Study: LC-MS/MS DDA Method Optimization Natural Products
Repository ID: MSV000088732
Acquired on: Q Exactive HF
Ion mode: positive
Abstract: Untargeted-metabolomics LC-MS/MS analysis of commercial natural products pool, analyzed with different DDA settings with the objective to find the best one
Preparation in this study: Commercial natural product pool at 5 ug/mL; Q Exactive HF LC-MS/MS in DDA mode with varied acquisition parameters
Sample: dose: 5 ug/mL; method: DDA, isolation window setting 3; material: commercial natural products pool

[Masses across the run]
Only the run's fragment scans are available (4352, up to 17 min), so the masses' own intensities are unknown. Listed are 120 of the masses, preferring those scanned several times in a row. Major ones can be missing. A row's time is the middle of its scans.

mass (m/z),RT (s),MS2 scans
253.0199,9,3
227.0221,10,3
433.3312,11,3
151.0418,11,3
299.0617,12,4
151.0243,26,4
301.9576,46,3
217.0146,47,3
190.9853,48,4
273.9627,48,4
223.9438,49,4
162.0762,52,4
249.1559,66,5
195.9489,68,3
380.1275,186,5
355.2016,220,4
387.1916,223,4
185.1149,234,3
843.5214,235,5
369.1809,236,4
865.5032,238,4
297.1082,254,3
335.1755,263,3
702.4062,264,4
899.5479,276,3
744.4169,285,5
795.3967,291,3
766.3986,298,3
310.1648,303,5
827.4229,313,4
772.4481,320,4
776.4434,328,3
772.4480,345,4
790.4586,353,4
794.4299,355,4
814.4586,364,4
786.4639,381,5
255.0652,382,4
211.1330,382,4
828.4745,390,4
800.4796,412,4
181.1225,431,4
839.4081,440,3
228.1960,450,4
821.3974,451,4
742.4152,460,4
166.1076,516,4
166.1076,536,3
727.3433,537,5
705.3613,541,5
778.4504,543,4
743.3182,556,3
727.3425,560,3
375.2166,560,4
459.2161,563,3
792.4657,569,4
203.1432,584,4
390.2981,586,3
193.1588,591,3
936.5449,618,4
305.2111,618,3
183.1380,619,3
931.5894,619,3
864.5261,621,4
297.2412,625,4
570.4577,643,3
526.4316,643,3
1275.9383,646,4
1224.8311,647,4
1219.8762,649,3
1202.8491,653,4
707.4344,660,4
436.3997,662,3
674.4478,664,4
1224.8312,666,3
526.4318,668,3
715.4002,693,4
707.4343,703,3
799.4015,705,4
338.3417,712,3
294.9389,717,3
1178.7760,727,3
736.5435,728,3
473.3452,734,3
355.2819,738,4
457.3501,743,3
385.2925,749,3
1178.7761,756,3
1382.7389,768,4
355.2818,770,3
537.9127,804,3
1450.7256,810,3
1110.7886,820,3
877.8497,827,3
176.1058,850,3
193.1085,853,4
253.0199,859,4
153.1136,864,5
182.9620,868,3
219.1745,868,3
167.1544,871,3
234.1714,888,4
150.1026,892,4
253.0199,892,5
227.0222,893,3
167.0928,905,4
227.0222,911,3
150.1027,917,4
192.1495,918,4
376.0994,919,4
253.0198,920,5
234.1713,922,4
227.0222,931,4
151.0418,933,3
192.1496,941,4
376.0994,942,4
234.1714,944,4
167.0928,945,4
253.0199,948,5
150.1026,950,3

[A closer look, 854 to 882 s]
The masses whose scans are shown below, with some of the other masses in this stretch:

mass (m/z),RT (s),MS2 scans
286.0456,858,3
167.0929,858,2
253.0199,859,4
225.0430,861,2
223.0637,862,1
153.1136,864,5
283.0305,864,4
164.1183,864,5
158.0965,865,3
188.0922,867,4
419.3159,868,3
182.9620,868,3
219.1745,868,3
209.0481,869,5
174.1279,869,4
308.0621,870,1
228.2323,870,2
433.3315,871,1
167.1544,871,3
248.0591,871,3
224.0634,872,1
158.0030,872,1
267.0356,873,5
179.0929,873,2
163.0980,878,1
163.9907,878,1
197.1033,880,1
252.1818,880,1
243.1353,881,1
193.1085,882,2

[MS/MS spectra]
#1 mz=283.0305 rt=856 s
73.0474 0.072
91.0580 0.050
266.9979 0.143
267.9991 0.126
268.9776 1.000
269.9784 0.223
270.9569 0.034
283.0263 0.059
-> Likely inorganic or metal-containing ion. Confidence 0.80.

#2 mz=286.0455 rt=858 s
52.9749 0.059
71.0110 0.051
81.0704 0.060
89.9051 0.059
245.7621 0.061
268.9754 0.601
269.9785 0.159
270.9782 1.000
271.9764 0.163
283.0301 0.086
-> Likely inorganic or metal-containing ion. Confidence 0.80.

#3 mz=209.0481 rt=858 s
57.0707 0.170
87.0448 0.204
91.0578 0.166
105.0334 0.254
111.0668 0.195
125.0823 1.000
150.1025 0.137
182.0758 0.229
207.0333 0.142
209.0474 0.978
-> Likely metal adduct ion. A better scan would help confirm this. Confidence 0.95.

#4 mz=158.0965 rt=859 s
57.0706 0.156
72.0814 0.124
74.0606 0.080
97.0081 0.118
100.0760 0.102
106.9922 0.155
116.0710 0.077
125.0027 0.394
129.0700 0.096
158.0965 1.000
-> Ion formula probably C11H12N+. A better scan would help confirm this.

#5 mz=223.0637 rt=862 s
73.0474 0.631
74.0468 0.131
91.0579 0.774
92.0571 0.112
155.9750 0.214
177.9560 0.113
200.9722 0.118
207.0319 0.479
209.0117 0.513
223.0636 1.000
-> Likely inorganic or metal-containing ion. A better scan would help confirm this. Confidence 0.78.

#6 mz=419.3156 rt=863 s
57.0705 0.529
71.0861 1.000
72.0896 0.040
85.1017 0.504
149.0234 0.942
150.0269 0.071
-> Likely formula C26H42O4 ([M+H]+, ion C26H43O4+). Confidence 0.99. Class: Benzene and substituted derivatives.
Peak formulas, by exact mass: 57.0705 C4H9+; 71.0861 C5H11+; 85.1017 C6H13+; 149.0234 C8H5O3+

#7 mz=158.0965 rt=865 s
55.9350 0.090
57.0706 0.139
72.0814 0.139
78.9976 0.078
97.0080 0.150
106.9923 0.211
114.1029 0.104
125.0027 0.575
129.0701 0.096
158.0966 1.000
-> Small ions: 129.0701 C10H9+.

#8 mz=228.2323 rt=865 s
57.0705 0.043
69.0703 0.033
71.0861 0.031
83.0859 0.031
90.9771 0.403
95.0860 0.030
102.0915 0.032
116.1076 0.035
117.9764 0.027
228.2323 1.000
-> The ion is C14H30NO+.

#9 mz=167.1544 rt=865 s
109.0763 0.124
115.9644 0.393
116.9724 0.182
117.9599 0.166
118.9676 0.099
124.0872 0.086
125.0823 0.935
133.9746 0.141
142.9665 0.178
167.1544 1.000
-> Ion formula probably C10H19N2+. This spectrum alone may not be enough to confirm it. Some main peaks are unassigned, so the spectrum may be mixed.

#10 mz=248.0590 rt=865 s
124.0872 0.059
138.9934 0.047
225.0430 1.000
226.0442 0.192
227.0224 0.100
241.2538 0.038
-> Likely siloxane background ion. Confidence 0.95.

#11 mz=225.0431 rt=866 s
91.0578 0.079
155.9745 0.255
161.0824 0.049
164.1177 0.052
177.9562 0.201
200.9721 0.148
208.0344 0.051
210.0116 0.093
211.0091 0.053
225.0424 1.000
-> Likely inorganic or metal-containing ion. A better scan would help confirm this. Confidence 0.78.

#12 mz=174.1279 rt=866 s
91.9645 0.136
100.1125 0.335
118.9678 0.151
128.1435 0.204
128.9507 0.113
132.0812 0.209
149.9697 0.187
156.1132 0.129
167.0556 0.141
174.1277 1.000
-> Likely formula C12H15N ([M+H]+, ion C12H16N+).

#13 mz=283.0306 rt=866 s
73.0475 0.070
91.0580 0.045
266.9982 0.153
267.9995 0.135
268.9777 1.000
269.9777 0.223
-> Likely inorganic or metal-containing ion. Confidence 0.80.

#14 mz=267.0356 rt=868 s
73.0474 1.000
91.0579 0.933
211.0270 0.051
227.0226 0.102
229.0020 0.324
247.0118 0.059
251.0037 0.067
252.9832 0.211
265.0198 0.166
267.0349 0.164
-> Likely metal adduct ion. A better scan would help confirm this. Confidence 0.95.

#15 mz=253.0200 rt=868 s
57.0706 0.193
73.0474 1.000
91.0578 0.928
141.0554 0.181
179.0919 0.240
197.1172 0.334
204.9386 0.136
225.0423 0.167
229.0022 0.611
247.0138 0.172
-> Likely siloxane background ion. A better scan would help confirm this. Confidence 0.93.

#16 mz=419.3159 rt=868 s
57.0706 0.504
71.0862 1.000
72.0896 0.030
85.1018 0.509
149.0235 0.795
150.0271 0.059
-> Likely formula C26H42O4 ([M+H]+, ion C26H43O4+). Confidence 0.99. Class: Benzene and substituted derivatives.
Peak formulas, by exact mass: 57.0706 C4H9+; 71.0862 C5H11+; 85.1018 C6H13+; 149.0235 C8H5O3+

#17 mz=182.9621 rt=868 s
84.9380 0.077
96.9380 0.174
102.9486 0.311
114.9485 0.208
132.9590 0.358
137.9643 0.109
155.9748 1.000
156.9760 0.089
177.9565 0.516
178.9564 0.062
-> Likely inorganic or metal-containing ion. Confidence 0.80.

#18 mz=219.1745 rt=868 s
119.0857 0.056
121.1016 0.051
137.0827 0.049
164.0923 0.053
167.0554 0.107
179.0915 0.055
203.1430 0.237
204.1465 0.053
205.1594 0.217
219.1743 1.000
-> Likely formula C15H22O ([M+H]+, ion C15H23O+). Confidence 0.74.
Peak formulas, by exact mass: 119.0857 C9H11+ (C6H12O lost); 121.1016 C9H13+ (C6H10O lost); 203.1430 C14H19O+ (CH4 lost); 205.1594 C14H21O+ (CH2 lost); 219.1743 C15H23O+ (precursor)
Structure candidates for C15H22O [M+H]+, most likely first: Turmerone, CC(C)=CC(=O)CC(C)C1=CCC(C)=CC1, p=0.18; none of these, p=0.82

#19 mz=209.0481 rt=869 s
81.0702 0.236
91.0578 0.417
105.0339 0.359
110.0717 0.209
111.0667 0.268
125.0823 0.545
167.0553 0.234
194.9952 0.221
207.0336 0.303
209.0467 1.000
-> Likely siloxane background ion. A better scan would help confirm this. Confidence 0.93.

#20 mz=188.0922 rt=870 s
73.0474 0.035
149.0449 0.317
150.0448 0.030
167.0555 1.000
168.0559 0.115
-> Likely siloxane background ion. Confidence 0.95.

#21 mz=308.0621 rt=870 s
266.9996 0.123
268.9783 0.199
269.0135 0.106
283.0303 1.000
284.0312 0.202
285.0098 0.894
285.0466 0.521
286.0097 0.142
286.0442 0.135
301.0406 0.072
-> Likely metal adduct ion. Confidence 0.62.

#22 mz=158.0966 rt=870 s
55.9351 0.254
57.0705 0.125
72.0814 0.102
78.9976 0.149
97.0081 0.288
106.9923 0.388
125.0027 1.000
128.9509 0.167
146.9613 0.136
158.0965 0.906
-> The ion is C11H12N+. A better scan would help confirm this. Some main peaks are unassigned, so the spectrum may be mixed.

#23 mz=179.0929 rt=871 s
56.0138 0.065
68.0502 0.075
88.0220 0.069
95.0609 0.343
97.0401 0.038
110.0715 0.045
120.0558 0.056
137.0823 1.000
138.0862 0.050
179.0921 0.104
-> Likely formula C8H10N4O ([M+H]+, ion C8H11N4O+). Confidence 0.89.
Peak formulas, by exact mass: 56.0138 C2H2NO+ (C6H9N3 lost); 68.0502 C4H6N+ (C4H5N3O lost); 95.0609 C5H7N2+ (C3H4N2O lost); 110.0715 C5H8N3+ (C3H3NO lost); 120.0558 C6H6N3+ (C2H5NO lost); 137.0823 C6H9N4+ (C2H2O lost); 179.0921 C8H11N4O+ (precursor)

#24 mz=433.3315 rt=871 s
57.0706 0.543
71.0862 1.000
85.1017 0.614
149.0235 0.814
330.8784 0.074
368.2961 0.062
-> Likely formula C27H44O4 ([M+H]+, ion C27H45O4+). Confidence 0.92.
Peak formulas, by exact mass: 57.0706 C4H9+; 71.0862 C5H11+; 85.1017 C6H13+; 149.0235 C8H5O3+
Structure candidates for C27H44O4 [M+H]+, most likely first: CC(C)CCCCCCCOC(=O)c1ccccc1C(=O)OCCCCCCC(C)C, p=0.14; 2-O-decyl 1-O-nonyl benzene-1,2-dicarboxylate, CCCCCCCCCCOC(=O)c1ccccc1C(=O)OCCCCCCCCC, p=0.09; none of these, p=0.77

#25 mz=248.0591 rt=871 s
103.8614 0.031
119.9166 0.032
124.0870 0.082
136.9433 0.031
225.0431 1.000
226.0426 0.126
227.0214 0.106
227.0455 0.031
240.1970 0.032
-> Likely siloxane background ion. Confidence 0.95.

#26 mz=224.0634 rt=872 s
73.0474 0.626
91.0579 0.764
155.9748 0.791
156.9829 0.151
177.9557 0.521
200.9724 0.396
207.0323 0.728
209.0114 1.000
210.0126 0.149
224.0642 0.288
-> Not annotated.

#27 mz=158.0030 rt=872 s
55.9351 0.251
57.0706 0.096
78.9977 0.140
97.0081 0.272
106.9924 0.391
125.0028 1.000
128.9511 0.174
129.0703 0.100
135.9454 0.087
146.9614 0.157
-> No annotation.

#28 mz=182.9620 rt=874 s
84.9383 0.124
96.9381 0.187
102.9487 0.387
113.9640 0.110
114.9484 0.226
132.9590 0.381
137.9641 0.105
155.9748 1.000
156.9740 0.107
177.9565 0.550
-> Likely inorganic or metal-containing ion. Confidence 0.80.

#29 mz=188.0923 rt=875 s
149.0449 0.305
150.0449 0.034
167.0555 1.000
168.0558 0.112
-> Likely siloxane background ion. Confidence 0.95.

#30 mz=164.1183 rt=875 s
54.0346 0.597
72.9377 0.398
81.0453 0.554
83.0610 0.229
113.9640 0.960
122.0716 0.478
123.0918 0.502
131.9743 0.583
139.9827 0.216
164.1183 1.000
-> The ion is C9H14N3+. A better scan would help confirm this. Confidence 0.96.
Peak formulas, by exact mass: 54.0346 C3H4N+ (C6H10N2 lost); 81.0453 C4H5N2+ (C5H9N lost); 83.0610 C4H7N2+ (C5H7N lost); 122.0716 C6H8N3+ (C3H6 lost); 123.0918 C7H11N2+ (C2H3N lost); 164.1183 C9H14N3+ (precursor)

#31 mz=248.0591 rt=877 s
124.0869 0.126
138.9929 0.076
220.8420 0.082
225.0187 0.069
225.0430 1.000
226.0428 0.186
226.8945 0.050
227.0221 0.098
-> Likely siloxane background ion. Confidence 0.95.

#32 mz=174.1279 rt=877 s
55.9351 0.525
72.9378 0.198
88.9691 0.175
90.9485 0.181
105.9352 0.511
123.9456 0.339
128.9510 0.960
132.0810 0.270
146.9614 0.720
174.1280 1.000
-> Ion formula probably C12H16N+. Some main peaks are unassigned, so the spectrum may be mixed.

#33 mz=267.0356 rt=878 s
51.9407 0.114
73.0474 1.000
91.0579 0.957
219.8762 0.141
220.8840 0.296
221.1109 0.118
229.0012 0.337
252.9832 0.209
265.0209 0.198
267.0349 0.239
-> Likely metal adduct ion. A better scan would help confirm this. Confidence 0.95.

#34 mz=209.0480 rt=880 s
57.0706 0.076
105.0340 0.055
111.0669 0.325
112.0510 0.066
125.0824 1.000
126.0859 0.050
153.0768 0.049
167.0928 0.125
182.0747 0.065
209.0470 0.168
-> Likely metal adduct ion. A better scan would help confirm this. Confidence 0.95.

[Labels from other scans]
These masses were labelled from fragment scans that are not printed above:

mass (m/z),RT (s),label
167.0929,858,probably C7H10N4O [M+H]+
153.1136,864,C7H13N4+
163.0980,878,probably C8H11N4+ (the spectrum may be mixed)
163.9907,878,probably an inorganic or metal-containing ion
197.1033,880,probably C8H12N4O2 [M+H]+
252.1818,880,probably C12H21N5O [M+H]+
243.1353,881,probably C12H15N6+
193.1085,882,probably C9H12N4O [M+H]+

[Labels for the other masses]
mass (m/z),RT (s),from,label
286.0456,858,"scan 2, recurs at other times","probably an inorganic or metal-containing ion (perhaps background, or a peak's tail)"
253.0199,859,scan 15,probably a siloxane background ion
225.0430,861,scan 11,probably an inorganic or metal-containing ion
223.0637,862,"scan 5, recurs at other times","probably an inorganic or metal-containing ion (perhaps background, or a peak's tail)"
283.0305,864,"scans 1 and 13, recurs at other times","probably an inorganic or metal-containing ion (perhaps background, or a peak's tail)"
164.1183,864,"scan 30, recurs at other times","probably C9H14N3+ (perhaps background, or a peak's tail)"
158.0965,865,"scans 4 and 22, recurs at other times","tentatively C11H12N+ (perhaps background, or a peak's tail)"
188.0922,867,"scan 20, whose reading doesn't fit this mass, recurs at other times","unknown (perhaps background, or a peak's tail)"
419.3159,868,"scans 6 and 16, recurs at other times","probably C26H42O4 [M+H]+ (perhaps background, or a peak's tail)"
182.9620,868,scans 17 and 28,probably an inorganic or metal-containing ion
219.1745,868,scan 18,probably C15H22O [M+H]+
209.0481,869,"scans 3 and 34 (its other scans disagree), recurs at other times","probably a metal adduct ion (perhaps background, or a peak's tail)"
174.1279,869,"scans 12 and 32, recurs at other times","probably C12H15N [M+H]+ (perhaps background, or a peak's tail)"
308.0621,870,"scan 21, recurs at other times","probably a metal adduct ion (perhaps background, or a peak's tail)"
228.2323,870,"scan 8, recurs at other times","probably C14H30NO+ (perhaps background, or a peak's tail)"
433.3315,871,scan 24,probably C27H44O4 [M+H]+
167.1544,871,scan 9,tentatively C10H19N2+ (the spectrum may be mixed)
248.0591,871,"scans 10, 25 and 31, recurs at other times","probably a siloxane background ion (perhaps background, or a peak's tail)"
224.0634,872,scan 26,unknown
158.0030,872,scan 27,unknown
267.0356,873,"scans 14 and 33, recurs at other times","probably a metal adduct ion (perhaps background, or a peak's tail)"
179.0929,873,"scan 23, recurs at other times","probably C8H10N4O [M+H]+ (perhaps background, or a peak's tail)"